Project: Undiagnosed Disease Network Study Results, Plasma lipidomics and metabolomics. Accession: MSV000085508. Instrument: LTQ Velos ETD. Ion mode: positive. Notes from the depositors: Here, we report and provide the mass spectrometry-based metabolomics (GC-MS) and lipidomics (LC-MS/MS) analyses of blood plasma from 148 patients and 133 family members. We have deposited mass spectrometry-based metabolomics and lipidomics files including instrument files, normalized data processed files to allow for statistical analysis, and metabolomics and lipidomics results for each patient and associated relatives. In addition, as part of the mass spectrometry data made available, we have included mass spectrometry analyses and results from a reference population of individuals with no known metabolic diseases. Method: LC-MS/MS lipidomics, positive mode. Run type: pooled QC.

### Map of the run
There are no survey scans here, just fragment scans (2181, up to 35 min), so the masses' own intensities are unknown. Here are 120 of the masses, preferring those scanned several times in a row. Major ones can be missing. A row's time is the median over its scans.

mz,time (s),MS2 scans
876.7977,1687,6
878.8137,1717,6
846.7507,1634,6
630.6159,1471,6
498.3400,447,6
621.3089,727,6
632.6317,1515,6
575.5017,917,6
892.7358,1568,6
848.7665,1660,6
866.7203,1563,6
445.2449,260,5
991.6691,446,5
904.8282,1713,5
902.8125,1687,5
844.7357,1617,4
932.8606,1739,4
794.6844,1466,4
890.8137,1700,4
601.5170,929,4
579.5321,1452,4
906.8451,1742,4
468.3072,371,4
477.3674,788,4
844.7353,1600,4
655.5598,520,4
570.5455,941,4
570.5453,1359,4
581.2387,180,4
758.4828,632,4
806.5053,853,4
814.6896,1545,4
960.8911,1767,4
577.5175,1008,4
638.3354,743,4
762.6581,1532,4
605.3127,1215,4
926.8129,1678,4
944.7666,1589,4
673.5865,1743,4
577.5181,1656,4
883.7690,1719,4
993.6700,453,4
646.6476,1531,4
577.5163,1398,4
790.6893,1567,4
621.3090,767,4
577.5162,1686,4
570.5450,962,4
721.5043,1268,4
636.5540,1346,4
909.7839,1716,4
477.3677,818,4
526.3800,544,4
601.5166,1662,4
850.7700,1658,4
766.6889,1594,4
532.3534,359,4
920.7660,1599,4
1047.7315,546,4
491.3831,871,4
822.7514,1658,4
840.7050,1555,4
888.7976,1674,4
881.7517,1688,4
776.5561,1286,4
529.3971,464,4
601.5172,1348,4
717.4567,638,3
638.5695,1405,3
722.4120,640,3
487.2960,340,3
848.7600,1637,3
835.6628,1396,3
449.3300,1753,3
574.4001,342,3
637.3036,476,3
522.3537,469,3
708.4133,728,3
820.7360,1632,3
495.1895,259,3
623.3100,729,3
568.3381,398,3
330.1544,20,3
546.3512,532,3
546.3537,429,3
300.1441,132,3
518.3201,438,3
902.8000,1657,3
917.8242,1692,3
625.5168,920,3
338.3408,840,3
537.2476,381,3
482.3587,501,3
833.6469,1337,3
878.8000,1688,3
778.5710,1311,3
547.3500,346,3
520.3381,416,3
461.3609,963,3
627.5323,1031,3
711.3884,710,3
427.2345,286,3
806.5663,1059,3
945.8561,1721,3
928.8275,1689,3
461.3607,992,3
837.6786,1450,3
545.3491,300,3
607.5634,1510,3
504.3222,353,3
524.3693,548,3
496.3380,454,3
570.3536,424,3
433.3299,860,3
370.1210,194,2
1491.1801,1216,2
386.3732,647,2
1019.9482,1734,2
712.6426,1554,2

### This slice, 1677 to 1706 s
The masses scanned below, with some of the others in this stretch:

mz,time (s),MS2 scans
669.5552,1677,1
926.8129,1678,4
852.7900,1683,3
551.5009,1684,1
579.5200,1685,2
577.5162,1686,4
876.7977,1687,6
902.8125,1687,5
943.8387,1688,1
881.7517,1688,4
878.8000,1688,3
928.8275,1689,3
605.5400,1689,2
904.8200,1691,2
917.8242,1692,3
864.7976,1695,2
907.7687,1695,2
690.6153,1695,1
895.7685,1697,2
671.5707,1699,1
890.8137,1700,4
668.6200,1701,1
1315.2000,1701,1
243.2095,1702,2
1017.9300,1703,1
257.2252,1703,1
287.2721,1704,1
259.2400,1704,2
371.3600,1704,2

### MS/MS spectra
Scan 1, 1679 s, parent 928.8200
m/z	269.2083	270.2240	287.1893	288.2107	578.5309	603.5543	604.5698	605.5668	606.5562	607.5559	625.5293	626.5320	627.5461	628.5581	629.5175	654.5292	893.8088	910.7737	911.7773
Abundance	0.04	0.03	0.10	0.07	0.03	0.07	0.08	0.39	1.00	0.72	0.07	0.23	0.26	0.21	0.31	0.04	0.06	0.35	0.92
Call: Composition C59H108NO6+; not identified further. What was isolated is the M+2 isotope of that ion.

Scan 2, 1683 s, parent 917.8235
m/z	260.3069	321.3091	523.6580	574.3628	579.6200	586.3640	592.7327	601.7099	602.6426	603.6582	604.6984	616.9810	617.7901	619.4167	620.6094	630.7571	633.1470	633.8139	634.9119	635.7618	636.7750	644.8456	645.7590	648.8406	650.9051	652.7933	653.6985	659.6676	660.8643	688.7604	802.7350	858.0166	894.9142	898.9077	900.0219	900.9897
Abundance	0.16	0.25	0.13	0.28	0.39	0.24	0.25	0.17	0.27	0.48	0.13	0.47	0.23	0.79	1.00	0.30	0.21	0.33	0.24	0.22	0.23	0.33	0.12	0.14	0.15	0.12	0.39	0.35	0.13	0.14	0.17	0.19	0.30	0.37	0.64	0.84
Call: Best ion formula, uncertain: C57H109N2O6+. This scan alone may not settle the call.

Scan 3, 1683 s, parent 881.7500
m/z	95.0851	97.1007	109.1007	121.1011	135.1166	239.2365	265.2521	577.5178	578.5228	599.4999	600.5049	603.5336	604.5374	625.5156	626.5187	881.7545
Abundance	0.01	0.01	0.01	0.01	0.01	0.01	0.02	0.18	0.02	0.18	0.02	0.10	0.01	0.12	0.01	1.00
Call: Likely formula C55H102O6 ([M+Na]+, ion C55H102NaO6+). Confidence 0.94.
Fragment ions: m/z 881.7545 C55H102NaO6+ (precursor) | m/z 625.5156 C39H70NaO4+ | m/z 603.5336 C39H71O4+ | m/z 577.5178 C37H69O4+ | m/z 265.2521 C18H33O+ | m/z 239.2365 C16H31O+ | m/z 135.1166 C10H15+ | m/z 109.1007 C8H13+ | m/z 95.0851 C7H11+

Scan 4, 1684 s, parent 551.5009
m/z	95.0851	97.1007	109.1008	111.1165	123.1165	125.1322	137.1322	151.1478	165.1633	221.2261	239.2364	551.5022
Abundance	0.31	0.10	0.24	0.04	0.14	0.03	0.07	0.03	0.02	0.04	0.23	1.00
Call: Composition C35H67O4+; not identified further. Confidence 1.00.
Fragment ions: m/z 551.5022 C35H67O4+ (precursor) | m/z 239.2364 C16H31O+ | m/z 221.2261 C16H29+ | m/z 165.1633 C12H21+ | m/z 151.1478 C11H19+ | m/z 137.1322 C10H17+ | m/z 125.1322 C9H17+ | m/z 123.1165 C9H15+ | m/z 111.1165 C8H15+ | m/z 109.1008 C8H13+ | m/z 97.1007 C7H13+ | m/z 95.0851 C7H11+

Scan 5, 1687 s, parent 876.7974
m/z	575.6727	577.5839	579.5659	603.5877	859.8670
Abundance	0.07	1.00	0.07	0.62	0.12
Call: Appears at about the same time as scan 3, and together they fit one molecule, C55H102O6, as [M+Na]+ there and [M+NH4]+ here. So this ion is probably C55H106NO6+.

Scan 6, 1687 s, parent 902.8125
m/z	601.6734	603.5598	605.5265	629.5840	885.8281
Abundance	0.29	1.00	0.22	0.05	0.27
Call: Composition C57H108NO6+; not identified further. This scan alone may not settle the call.

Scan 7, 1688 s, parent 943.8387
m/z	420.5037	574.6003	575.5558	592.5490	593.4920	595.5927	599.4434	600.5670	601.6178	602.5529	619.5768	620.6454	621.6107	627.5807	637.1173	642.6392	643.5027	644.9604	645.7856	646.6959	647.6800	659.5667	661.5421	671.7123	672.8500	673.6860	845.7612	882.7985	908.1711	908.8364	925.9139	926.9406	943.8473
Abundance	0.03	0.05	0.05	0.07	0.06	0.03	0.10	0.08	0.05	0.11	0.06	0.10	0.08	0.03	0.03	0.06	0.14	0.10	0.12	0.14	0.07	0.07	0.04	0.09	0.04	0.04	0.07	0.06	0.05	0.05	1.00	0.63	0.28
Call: Best ion formula, uncertain: C59H111N2O6+. Another ion of the same compound would help confirm this. Much of the strong signal is not assigned to this ion.

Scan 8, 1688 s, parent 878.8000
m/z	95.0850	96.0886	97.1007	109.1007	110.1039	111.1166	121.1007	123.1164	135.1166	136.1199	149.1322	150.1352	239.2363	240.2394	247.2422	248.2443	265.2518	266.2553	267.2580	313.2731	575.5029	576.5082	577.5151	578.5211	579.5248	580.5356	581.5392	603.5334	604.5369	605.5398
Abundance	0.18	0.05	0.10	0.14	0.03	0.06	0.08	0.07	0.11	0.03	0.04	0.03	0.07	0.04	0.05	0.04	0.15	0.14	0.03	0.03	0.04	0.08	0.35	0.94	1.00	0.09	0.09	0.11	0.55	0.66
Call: Fragments with one fitting formula: 135.1166 C10H15+, 123.1164 C9H15+, 121.1007 C9H13+, 111.1166 C8H15+, 109.1007 C8H13+, 97.1007 C7H13+, 95.0850 C7H11+.

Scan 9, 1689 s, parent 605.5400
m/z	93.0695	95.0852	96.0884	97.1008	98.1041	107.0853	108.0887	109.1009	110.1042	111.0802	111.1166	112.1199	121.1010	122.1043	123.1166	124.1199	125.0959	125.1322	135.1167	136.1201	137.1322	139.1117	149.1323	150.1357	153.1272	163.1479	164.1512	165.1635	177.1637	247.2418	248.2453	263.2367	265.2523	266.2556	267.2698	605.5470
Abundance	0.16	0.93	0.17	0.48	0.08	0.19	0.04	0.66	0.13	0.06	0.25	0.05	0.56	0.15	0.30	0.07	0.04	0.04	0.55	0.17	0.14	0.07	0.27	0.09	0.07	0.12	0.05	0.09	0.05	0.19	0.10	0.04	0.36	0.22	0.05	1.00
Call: Tentative formulas, best first: C39H74O2P+, score 0.12. Fragments with one fitting formula: 165.1635 C12H21+, 163.1479 C12H19+, 153.1272 C10H17O+, 149.1323 C11H17+, 139.1117 C9H15O+, 137.1322 C10H17+, 135.1167 C10H15+, 123.1166 C9H15+, 121.1010 C9H13+, 111.1166 C8H15+, 111.0802 C7H11O+, 109.1009 C8H13+, 107.0853 C8H11+, 97.1008 C7H13+, 95.0852 C7H11+, 93.0695 C7H9+.

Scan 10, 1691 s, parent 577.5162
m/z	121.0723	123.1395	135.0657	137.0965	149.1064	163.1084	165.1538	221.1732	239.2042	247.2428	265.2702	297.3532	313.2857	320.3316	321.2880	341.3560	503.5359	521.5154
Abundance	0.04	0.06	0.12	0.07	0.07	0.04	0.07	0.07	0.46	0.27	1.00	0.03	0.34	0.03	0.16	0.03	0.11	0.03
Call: Composition C37H69O4+; not identified further. This scan alone may not settle the call.

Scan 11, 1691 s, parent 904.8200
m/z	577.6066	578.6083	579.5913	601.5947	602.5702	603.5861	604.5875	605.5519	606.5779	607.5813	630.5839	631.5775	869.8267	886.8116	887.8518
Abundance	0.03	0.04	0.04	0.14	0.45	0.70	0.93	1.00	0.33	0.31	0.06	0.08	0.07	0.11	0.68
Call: Composition C57H108NO6+; not identified further. What was isolated is the M+2 isotope of that ion.

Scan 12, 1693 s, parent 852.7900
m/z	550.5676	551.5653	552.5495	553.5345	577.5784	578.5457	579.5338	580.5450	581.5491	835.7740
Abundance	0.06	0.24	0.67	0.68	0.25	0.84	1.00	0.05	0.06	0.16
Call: Best ion formula, uncertain: C53H104NO6+. What was isolated is the M+2 isotope of that ion.

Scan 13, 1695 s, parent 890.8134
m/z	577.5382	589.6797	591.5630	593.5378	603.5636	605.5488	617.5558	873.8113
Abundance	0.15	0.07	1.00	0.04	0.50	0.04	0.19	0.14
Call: Best ion formula, uncertain: C56H108NO6+. This scan alone may not settle the call.

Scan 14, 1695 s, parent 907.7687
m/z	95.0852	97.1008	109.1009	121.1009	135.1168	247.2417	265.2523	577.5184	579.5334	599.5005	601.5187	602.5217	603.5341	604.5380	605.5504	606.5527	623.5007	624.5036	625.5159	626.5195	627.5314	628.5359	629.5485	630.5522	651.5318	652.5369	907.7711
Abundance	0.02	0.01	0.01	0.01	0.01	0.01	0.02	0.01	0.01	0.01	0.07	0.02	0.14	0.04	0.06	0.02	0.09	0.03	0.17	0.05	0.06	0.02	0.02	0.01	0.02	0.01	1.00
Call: Likely formula C57H104O6 ([M+Na]+, ion C57H104NaO6+). Confidence 0.98.
Fragment ions: m/z 907.7711 C57H104NaO6+ (precursor) | m/z 651.5318 C41H72NaO4+ | m/z 623.5007 C39H68NaO4+ | m/z 605.5504 C39H73O4+ | m/z 603.5341 C39H71O4+ | m/z 601.5187 C39H69O4+ | m/z 265.2523 C18H33O+ | m/z 135.1168 C10H15+ | m/z 121.1009 C9H13+ | m/z 109.1009 C8H13+ | m/z 97.1008 C7H13+ | m/z 95.0852 C7H11+

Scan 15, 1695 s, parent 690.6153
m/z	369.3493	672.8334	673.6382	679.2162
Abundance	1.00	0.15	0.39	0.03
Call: Fragments are those of a cholesteryl ester. Mass fits CE 20:4, C47H76O2, as [M+NH4]+. The chain is known only by its carbons and double bonds.
Fragment ions: m/z 369.3493 C27H45+

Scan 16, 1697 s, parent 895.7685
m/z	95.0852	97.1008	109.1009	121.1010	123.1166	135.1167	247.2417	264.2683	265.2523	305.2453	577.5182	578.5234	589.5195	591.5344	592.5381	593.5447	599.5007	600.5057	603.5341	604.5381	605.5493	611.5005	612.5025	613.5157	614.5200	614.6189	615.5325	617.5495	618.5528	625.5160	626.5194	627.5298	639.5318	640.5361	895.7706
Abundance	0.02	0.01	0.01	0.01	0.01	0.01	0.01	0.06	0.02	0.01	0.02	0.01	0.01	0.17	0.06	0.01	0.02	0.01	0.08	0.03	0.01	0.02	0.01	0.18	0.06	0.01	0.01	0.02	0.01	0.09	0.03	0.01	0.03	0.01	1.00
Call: Likely formula C56H104O6 ([M+Na]+, ion C56H104NaO6+). Confidence 0.99.
Fragment ions: m/z 895.7706 C56H104NaO6+ (precursor) | m/z 639.5318 C40H72NaO4+ | m/z 627.5298 C39H72NaO4+ | m/z 625.5160 C39H70NaO4+ | m/z 617.5495 C40H73O4+ | m/z 611.5005 C38H68NaO4+ | m/z 605.5493 C39H73O4+ | m/z 603.5341 C39H71O4+ | m/z 591.5344 C38H71O4+ | m/z 589.5195 C38H69O4+ | m/z 577.5182 C37H69O4+ | m/z 265.2523 C18H33O+ | m/z 135.1167 C10H15+ | m/z 121.1010 C9H13+ | m/z 109.1009 C8H13+ | m/z 97.1008 C7H13+ | m/z 95.0852 C7H11+

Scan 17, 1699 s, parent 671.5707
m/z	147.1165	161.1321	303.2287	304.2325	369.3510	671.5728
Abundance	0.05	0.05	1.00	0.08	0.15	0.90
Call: [M+Na]+ of C45H76O2. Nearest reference: CE 18:2; the fit is partial.
Fragment ions: m/z 671.5728 C45H76NaO2+ (precursor) | m/z 369.3510 C27H45+ | m/z 303.2287 C18H32NaO2+ | m/z 161.1321 C12H17+

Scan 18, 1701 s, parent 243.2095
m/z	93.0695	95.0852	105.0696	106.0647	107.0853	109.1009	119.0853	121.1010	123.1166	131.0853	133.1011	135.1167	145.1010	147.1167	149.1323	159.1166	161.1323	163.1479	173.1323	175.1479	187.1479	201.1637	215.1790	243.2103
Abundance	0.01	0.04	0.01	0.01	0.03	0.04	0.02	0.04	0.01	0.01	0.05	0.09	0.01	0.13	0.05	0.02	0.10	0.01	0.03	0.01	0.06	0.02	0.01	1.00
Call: Composition C18H27+; not identified further. Confidence 1.00.
Fragment ions: m/z 243.2103 C18H27+ (precursor) | m/z 215.1790 C16H23+ (loss of C2H4) | m/z 201.1637 C15H21+ (loss of C3H6) | m/z 187.1479 C14H19+ (loss of C4H8) | m/z 175.1479 C13H19+ (loss of C5H8) | m/z 173.1323 C13H17+ (loss of C5H10) | m/z 163.1479 C12H19+ (loss of C6H8) | m/z 161.1323 C12H17+ (loss of C6H10) | m/z 159.1166 C12H15+ (loss of C6H12) | m/z 149.1323 C11H17+ (loss of C7H10) | m/z 147.1167 C11H15+ (loss of C7H12) | m/z 145.1010 C11H13+ (loss of C7H14) | m/z 135.1167 C10H15+ | m/z 133.1011 C10H13+ | m/z 131.0853 C10H11+ | m/z 123.1166 C9H15+ | m/z 121.1010 C9H13+ | m/z 119.0853 C9H11+ | m/z 109.1009 C8H13+ | m/z 107.0853 C8H11+ | m/z 105.0696 C8H9+ | m/z 95.0852 C7H11+ | m/z 93.0695 C7H9+

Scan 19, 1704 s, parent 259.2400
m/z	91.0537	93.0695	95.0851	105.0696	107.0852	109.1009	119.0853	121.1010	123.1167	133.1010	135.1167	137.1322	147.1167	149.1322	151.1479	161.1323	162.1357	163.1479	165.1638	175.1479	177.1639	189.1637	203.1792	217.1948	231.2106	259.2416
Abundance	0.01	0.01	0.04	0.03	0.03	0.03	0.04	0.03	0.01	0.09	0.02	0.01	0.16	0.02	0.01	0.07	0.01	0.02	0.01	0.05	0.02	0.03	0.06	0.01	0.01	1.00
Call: Composition C19H31+; not identified further. Confidence 0.95.
Fragment ions: m/z 259.2416 C19H31+ (precursor) | m/z 231.2106 C17H27+ (loss of C2H4) | m/z 217.1948 C16H25+ (loss of C3H6) | m/z 203.1792 C15H23+ (loss of C4H8) | m/z 189.1637 C14H21+ (loss of C5H10) | m/z 177.1639 C13H21+ (loss of C6H10) | m/z 175.1479 C13H19+ (loss of C6H12) | m/z 165.1638 C12H21+ (loss of C7H10) | m/z 163.1479 C12H19+ (loss of C7H12) | m/z 161.1323 C12H17+ (loss of C7H14) | m/z 151.1479 C11H19+ | m/z 149.1322 C11H17+ | m/z 147.1167 C11H15+ | m/z 135.1167 C10H15+ | m/z 133.1010 C10H13+ | m/z 123.1167 C9H15+ | m/z 121.1010 C9H13+ | m/z 119.0853 C9H11+ | m/z 109.1009 C8H13+ | m/z 107.0852 C8H11+ | m/z 105.0696 C8H9+ | m/z 95.0851 C7H11+ | m/z 93.0695 C7H9+ | m/z 91.0537 C7H7+

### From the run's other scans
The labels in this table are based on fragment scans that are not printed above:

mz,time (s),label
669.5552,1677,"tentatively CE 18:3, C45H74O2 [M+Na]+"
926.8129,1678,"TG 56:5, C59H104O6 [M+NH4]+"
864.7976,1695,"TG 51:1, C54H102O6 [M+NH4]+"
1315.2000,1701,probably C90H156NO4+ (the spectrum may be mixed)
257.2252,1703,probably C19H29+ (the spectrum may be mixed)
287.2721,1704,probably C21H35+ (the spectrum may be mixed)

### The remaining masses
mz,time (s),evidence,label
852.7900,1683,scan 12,perhaps an isotope peak of C53H104NO6+
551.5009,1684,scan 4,C35H67O4+
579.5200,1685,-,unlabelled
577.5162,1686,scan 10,probably C37H69O4+
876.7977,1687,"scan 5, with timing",probably [M+NH4]+ of the molecule that gives 881.7517 (C55H102O6)
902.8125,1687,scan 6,probably C57H108NO6+
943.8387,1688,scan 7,tentatively C59H111N2O6+ (the spectrum may be mixed)
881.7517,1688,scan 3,probably C55H102O6 [M+Na]+
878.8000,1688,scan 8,unlabelled
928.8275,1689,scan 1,perhaps an isotope peak of C59H108NO6+
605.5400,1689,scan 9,unlabelled
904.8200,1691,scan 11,perhaps an isotope peak of C57H108NO6+
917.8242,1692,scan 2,tentatively C57H109N2O6+
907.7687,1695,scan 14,probably C57H104O6 [M+Na]+
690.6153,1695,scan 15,"CE 20:4, C47H76O2 [M+NH4]+"
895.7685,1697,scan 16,probably C56H104O6 [M+Na]+
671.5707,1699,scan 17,"tentatively CE 18:2 or an isomer, C45H76O2 [M+Na]+"
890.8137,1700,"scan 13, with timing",probably [M+NH4]+ of the molecule that gives 895.7685 (C56H104O6)
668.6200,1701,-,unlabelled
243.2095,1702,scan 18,C18H27+
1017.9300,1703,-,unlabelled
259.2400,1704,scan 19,C19H31+
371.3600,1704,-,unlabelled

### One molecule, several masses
- At 1688 s, 2 masses probably come from one molecule, C55H102O6: 881.7517 [M+Na]+ and 876.7977 [M+NH4]+.
- At 1697 s, 2 masses probably come from one molecule, C56H104O6: 895.7685 [M+Na]+ and 890.8137 [M+NH4]+.